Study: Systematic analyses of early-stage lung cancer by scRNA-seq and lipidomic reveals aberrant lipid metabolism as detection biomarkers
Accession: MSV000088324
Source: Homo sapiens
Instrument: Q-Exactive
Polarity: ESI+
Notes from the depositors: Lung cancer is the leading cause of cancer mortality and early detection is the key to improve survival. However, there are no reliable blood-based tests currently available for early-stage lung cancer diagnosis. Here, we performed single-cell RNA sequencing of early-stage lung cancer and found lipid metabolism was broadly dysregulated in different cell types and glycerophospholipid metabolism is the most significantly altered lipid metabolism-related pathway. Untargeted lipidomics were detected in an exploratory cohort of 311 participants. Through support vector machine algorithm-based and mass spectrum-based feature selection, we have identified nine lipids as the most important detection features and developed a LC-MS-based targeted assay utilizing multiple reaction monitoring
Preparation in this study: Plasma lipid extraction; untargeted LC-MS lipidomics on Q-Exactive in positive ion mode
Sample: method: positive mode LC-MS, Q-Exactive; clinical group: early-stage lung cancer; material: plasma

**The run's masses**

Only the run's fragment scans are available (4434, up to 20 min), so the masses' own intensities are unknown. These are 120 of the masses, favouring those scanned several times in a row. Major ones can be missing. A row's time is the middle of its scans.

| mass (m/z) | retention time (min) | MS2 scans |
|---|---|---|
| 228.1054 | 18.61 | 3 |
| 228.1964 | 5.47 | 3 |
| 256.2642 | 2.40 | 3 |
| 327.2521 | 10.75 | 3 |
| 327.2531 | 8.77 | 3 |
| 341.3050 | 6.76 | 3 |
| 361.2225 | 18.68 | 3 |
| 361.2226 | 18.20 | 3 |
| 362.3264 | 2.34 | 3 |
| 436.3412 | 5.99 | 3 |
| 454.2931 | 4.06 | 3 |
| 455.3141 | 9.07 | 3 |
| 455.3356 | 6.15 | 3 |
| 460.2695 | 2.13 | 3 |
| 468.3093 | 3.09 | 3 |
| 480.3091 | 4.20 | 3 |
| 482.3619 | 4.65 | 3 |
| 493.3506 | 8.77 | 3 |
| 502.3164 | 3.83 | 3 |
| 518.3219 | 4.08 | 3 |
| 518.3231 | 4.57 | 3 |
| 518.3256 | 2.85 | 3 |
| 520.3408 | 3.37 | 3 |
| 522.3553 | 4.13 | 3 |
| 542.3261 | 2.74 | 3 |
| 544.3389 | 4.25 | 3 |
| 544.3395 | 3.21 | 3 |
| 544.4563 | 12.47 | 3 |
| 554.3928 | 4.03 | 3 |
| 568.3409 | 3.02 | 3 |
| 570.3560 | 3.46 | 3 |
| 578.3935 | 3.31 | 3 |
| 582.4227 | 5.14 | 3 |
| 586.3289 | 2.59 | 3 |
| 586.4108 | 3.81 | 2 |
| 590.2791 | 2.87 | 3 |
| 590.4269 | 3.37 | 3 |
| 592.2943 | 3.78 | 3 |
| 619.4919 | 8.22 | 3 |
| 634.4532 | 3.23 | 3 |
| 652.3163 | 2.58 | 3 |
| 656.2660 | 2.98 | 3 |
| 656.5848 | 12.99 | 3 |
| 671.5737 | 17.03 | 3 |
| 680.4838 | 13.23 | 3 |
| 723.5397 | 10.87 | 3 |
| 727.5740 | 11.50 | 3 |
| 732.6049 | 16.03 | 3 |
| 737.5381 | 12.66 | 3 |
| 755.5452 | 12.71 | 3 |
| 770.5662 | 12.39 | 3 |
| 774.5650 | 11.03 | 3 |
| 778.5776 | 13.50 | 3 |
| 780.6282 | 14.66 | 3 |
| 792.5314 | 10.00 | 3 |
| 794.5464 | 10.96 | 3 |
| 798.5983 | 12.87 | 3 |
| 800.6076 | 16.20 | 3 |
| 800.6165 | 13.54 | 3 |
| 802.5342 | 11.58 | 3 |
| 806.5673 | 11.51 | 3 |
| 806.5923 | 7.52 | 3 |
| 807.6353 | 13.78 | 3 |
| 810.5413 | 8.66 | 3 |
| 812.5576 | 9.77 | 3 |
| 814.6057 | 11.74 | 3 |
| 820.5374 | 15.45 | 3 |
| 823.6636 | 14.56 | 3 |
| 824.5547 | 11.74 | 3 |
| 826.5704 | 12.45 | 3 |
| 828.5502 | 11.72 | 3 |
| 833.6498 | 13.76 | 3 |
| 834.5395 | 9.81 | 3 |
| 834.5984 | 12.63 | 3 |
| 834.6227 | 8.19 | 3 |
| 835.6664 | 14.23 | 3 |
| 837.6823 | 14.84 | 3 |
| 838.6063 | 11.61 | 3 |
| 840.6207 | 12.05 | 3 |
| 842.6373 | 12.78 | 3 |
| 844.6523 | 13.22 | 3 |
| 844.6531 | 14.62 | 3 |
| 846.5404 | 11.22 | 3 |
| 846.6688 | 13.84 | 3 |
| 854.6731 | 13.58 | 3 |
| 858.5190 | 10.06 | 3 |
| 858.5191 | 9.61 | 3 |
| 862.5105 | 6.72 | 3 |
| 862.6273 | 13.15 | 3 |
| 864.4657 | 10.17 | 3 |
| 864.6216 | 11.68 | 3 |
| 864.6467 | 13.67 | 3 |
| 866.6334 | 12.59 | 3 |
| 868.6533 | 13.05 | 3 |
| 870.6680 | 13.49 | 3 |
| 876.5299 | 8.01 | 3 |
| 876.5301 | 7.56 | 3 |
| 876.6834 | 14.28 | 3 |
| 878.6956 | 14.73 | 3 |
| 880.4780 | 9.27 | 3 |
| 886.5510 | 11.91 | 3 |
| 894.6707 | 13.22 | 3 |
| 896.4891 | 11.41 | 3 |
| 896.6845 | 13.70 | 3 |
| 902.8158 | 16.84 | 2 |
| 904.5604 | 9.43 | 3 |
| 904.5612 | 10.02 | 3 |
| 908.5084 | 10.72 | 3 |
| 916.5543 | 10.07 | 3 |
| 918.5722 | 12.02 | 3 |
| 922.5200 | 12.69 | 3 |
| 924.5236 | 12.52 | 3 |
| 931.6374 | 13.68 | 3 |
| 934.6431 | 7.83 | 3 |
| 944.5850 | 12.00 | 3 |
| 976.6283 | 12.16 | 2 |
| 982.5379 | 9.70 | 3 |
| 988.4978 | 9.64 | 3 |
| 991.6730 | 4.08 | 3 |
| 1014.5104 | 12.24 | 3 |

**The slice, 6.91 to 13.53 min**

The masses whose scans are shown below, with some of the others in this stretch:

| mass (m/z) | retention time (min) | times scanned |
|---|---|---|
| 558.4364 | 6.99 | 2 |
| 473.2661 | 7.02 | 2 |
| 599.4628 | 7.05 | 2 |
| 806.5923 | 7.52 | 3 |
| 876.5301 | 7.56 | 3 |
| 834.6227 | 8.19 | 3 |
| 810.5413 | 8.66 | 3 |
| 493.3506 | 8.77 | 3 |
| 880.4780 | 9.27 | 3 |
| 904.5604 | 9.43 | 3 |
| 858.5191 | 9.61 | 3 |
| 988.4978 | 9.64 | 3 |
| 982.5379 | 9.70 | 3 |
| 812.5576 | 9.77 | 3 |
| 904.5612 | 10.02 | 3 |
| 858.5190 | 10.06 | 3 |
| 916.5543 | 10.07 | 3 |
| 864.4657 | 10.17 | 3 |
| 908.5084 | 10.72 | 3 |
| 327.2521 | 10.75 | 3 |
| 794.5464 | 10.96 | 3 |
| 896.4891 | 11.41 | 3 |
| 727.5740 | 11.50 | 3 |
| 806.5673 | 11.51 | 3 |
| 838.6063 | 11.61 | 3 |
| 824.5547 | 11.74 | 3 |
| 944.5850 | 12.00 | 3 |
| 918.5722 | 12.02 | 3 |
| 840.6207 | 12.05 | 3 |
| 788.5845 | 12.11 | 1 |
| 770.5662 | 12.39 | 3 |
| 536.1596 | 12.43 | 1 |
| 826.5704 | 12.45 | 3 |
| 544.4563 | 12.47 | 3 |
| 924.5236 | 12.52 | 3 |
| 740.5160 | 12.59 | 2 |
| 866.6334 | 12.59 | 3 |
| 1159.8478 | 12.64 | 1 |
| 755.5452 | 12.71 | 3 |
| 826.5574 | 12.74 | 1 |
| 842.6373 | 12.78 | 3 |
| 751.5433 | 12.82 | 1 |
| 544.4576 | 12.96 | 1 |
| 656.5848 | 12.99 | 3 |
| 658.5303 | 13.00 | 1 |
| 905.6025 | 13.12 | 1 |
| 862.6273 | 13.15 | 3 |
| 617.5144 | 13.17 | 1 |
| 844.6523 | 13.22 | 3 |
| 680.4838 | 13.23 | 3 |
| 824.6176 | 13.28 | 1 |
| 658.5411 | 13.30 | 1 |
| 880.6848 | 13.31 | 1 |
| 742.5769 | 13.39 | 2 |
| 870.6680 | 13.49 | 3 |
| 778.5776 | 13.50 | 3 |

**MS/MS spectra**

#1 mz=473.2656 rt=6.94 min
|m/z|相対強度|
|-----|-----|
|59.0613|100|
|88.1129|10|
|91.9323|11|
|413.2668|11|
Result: Formula candidates: C26H37N2O6+, score 0.13. Small ions: 88.1129 C5H14N+, 59.0613 C2H7N2+.

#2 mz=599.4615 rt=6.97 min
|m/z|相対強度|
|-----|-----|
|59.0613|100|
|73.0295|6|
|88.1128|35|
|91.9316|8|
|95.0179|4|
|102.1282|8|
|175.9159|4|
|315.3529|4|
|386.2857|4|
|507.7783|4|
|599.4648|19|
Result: Small ions: 102.1282 C6H16N+, 88.1128 C5H14N+, 73.0295 C3H5O2+, 59.0613 C2H7N2+.

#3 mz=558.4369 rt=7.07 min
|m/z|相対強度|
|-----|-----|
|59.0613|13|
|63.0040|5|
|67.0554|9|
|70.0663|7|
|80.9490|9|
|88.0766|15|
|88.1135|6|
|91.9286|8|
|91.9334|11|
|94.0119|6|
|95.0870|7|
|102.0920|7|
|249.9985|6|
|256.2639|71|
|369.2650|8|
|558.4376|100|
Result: Formula candidates: C31H60NO7+, score 0.54. If C31H60NO7+: assigned product ions: 369.2650 C21H37O5+, 256.2639 C16H34NO+, 102.0920 C5H12NO+, 95.0870 C7H11+, 88.1135 C5H14N+, 88.0766 C4H10NO+, 70.0663 C4H8N+, 67.0554 C5H7+.

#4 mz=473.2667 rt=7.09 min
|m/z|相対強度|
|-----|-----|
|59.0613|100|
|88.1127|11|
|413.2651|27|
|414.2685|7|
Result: Small ions: 88.1127 C5H14N+, 59.0613 C2H7N2+.

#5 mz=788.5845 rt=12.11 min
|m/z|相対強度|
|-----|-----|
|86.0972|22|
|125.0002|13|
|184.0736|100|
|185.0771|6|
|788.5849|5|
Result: Best ion formula, uncertain: C42H83N3O8P+.
Fragment ions: 86.0972 = C5H12N+

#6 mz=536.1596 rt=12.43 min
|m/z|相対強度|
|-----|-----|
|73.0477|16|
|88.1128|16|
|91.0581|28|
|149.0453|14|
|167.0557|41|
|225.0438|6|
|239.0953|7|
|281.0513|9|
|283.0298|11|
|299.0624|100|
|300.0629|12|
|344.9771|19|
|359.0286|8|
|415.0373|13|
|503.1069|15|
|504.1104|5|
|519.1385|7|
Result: Likely siloxane background ion.

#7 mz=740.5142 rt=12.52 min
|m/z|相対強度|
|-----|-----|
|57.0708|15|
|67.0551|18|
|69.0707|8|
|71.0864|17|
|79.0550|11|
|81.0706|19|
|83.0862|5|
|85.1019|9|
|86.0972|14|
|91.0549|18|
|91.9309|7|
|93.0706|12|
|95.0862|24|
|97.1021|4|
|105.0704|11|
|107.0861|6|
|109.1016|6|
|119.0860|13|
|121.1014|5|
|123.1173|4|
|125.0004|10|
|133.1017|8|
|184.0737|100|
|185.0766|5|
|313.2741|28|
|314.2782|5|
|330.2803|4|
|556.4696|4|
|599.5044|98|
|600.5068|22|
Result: Small ions: 133.1017 C10H13+, 119.0860 C9H11+, 109.1016 C8H13+, 107.0861 C8H11+, 105.0704 C8H9+, 95.0862 C7H11+, 93.0706 C7H9+, 91.0549 C7H7+, 86.0972 C5H12N+, 85.1019 C6H13+, 83.0862 C6H11+, 81.0706 C6H9+, 79.0550 C6H7+, 71.0864 C5H11+, 69.0707 C5H9+, 67.0551 C5H7+, 57.0708 C4H9+.

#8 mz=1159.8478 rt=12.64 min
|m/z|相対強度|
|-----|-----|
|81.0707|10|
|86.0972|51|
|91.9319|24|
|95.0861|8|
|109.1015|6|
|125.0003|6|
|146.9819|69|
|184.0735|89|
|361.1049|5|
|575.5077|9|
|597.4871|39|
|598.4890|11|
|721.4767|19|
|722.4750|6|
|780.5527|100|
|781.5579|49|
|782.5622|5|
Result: Small ions: 109.1015 C8H13+, 95.0861 C7H11+, 86.0972 C5H12N+, 81.0707 C6H9+.

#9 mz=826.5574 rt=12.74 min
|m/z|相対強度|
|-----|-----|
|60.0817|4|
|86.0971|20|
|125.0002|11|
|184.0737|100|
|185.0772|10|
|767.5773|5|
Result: Best ion formula, uncertain: C43H82NNaO10P+. This ion alone may not settle the call.
Fragment ions: 60.0817 = C3H10N+; 86.0971 = C5H12N+

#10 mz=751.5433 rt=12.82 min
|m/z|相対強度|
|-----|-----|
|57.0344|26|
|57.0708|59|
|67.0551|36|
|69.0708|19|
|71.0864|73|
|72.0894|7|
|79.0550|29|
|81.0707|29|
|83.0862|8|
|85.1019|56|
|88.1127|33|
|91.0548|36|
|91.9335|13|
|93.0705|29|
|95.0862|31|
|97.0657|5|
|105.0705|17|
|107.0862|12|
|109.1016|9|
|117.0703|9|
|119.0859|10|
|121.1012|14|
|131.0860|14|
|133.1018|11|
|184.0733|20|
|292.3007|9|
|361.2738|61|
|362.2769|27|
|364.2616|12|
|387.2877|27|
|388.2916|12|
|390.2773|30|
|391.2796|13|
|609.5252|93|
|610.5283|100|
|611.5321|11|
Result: Composition C43H77NO7P+; not identified further. Likely class: Glycerophospholipids. The selected precursor is its M+1 isotope peak.

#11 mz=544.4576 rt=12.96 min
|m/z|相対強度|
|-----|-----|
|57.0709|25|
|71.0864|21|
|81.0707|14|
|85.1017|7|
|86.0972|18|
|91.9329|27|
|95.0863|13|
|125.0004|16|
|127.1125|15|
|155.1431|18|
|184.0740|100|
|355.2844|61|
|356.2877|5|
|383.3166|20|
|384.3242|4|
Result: Small ions: 95.0863 C7H11+, 86.0972 C5H12N+, 85.1017 C6H13+, 81.0707 C6H9+, 71.0864 C5H11+, 57.0709 C4H9+.

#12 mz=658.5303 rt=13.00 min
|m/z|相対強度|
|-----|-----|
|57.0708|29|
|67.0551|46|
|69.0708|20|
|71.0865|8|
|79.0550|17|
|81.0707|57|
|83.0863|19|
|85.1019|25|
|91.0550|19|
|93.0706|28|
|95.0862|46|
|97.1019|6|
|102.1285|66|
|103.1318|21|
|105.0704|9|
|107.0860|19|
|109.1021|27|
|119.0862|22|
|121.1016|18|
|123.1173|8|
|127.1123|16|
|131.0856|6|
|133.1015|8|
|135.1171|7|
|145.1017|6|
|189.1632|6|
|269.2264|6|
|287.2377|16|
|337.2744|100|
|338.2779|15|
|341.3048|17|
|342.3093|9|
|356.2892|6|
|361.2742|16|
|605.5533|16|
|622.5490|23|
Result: Formula candidates: C37H72NO8+, score 0.16. Small ions: 145.1017 C11H13+, 123.1173 C9H15+, 121.1016 C9H13+, 119.0862 C9H11+, 109.1021 C8H13+, 107.0860 C8H11+, 105.0704 C8H9+, 102.1285 C6H16N+, 97.1019 C7H13+, 95.0862 C7H11+, 93.0706 C7H9+, 91.0550 C7H7+, 85.1019 C6H13+, 83.0863 C6H11+, 81.0707 C6H9+, 79.0550 C6H7+, 71.0865 C5H11+, 69.0708 C5H9+, 67.0551 C5H7+, 57.0708 C4H9+.

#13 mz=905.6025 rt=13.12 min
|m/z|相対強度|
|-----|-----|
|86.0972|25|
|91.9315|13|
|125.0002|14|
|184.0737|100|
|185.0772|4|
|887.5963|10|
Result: Best ion formula, uncertain: C51H87NO10P+. The selected precursor is its M+1 isotope peak.

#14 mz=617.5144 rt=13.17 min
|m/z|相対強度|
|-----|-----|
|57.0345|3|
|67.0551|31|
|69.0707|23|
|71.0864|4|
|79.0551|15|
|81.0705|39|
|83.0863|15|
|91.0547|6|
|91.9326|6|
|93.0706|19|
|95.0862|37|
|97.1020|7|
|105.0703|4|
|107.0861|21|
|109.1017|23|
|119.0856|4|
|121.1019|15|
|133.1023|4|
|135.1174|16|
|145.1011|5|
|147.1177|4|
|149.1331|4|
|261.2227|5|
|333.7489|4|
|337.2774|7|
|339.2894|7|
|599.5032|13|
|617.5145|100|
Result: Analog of DG 36:2; mass difference -4.0313, -H4. That gives C39H68O5 ([M+H]+). Likely change: four fewer hydrogens (two more double bonds or rings). The link is tentative.
Fragment ions: 57.0345 = C3H5O+; 67.0551 = C5H7+; 69.0707 = C5H9+; 71.0864 = C5H11+; 79.0551 = C6H7+; 81.0705 = C6H9+; 83.0863 = C6H11+; 91.0547 = C7H7+; 93.0706 = C7H9+; 95.0862 = C7H11+; 97.1020 = C7H13+; 105.0703 = C8H9+; 107.0861 = C8H11+; 109.1017 = C8H13+; 119.0856 = C9H11+; 121.1019 = C9H13+; 133.1023 = C10H13+; 135.1174 = C10H15+; 145.1011 = C11H13+; 147.1177 = C11H15+; 149.1331 = C11H17+; 617.5145 = C39H69O5+ (precursor)

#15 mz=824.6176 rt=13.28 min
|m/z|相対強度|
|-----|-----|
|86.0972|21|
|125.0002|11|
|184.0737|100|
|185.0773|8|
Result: Composition C47H87NO8P+; not identified further. Likely class: Glycerophospholipids.
Fragment ions: 86.0972 = C5H12N+; 125.0002 = C2H6O4P+; 184.0737 = C5H15NO4P+

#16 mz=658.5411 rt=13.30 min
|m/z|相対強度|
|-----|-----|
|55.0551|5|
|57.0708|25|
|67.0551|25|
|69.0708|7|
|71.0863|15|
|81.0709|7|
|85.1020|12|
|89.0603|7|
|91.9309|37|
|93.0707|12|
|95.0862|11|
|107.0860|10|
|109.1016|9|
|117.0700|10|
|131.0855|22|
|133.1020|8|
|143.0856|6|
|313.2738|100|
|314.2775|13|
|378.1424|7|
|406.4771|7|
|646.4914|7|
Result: Best ion formula, uncertain: C41H72NO5+.
Fragment ions: 55.0551 = C4H7+; 57.0708 = C4H9+; 67.0551 = C5H7+; 69.0708 = C5H9+; 71.0863 = C5H11+; 81.0709 = C6H9+; 85.1020 = C6H13+; 93.0707 = C7H9+; 95.0862 = C7H11+; 107.0860 = C8H11+; 109.1016 = C8H13+; 117.0700 = C9H9+; 131.0855 = C10H11+; 133.1020 = C10H13+; 143.0856 = C11H11+; 313.2738 = C19H37O3+

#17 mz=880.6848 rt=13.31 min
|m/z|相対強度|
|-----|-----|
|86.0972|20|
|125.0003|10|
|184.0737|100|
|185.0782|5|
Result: Composition C51H95NO8P+; not identified further. Likely class: Glycerophospholipids.
Fragment ions: 86.0972 = C5H12N+; 125.0003 = C2H6O4P+; 184.0737 = C5H15NO4P+

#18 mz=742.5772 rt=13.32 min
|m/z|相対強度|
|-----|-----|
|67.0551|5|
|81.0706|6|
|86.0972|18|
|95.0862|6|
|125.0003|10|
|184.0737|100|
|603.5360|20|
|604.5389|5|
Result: [M+H]+ of PC O-34:3, C42H80NO7P (rule-based lipid annotation). Sum composition; the individual chains are not resolved.
Fragment ions: 67.0551 = C5H7+; 81.0706 = C6H9+; 86.0972 = C5H12N+; 95.0862 = C7H11+; 125.0003 = C2H6O4P+; 184.0737 = C5H15NO4P+; 603.5360 = C39H71O4+

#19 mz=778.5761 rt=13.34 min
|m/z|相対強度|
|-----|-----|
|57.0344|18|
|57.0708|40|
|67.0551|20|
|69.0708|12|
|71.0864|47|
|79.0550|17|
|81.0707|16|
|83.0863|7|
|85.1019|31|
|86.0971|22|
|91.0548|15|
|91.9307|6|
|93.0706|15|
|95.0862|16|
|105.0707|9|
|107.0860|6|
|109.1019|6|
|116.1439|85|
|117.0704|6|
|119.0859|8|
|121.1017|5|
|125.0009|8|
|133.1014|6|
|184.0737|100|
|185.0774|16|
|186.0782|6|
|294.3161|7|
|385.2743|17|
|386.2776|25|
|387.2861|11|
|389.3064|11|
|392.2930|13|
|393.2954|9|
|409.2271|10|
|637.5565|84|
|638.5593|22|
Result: Best ion formula, uncertain: C45H81NO7P+. Likely class: Glycerophospholipids.
Fragment ions: 57.0344 = C3H5O+; 57.0708 = C4H9+; 67.0551 = C5H7+; 69.0708 = C5H9+; 71.0864 = C5H11+; 79.0550 = C6H7+; 81.0707 = C6H9+; 83.0863 = C6H11+; 85.1019 = C6H13+; 86.0971 = C5H12N+; 91.0548 = C7H7+; 93.0706 = C7H9+; 95.0862 = C7H11+; 105.0707 = C8H9+; 107.0860 = C8H11+; 109.1019 = C8H13+; 116.1439 = C7H18N+; 117.0704 = C9H9+; 119.0859 = C9H11+; 121.1017 = C9H13+; 125.0009 = C2H6O4P+; 133.1014 = C10H13+; 184.0737 = C5H15NO4P+; 294.3161 = C20H40N+; 389.3064 = C25H41O3+; 392.2930 = C20H43NO4P+

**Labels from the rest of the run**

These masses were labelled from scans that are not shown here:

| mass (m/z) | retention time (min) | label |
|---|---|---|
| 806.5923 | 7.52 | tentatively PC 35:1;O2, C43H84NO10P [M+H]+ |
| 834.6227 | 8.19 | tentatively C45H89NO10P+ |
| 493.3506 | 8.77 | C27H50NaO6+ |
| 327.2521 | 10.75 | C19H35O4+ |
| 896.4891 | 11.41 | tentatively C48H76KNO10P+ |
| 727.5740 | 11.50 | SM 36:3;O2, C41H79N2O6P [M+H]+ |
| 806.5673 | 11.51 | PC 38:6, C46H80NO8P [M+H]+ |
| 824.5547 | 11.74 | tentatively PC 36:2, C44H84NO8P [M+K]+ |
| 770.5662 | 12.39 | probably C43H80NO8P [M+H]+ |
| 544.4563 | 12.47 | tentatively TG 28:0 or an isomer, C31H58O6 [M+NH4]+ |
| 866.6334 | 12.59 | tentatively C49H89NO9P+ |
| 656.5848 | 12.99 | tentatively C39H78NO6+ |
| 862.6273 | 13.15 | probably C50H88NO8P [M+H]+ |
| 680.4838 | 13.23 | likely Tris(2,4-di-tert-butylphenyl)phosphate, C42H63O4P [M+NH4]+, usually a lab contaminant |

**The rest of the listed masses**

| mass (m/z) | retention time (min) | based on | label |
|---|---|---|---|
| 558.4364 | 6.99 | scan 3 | no label |
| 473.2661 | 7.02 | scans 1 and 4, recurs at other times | no label (perhaps background, or a peak's tail) |
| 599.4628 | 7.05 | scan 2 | no label |
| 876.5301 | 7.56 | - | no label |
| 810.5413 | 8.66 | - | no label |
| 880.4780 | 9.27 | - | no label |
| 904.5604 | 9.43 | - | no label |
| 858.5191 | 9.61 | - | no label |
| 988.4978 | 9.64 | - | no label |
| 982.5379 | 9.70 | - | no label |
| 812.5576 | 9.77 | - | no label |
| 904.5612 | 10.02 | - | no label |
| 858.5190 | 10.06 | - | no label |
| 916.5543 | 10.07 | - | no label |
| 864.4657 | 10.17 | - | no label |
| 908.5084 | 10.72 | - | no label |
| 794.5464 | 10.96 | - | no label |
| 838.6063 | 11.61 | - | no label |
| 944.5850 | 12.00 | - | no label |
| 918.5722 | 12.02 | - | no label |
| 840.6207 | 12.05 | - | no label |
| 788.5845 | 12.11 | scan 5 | tentatively C42H83N3O8P+ |
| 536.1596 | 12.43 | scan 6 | probably a siloxane background ion |
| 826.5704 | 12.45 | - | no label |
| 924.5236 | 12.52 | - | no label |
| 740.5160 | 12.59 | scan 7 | no label |
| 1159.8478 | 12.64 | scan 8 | no label |
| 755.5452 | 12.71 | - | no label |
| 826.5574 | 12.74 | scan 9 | tentatively C43H82NNaO10P+ |
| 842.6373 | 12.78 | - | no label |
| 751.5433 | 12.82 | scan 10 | perhaps an isotope peak of C43H77NO7P+ |
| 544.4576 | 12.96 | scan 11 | no label |
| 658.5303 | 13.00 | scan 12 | no label |
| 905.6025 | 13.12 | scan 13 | perhaps an isotope peak of C51H87NO10P+ |
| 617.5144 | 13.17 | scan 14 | probably C39H68O5 [M+H]+ |
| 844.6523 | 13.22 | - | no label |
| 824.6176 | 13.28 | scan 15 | C47H87NO8P+ |
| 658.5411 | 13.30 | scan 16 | tentatively C41H72NO5+ |
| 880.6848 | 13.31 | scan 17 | C51H95NO8P+ |
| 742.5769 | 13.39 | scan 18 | PC O-34:3, C42H80NO7P [M+H]+ |
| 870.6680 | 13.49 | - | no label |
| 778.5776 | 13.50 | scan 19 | tentatively C45H81NO7P+ |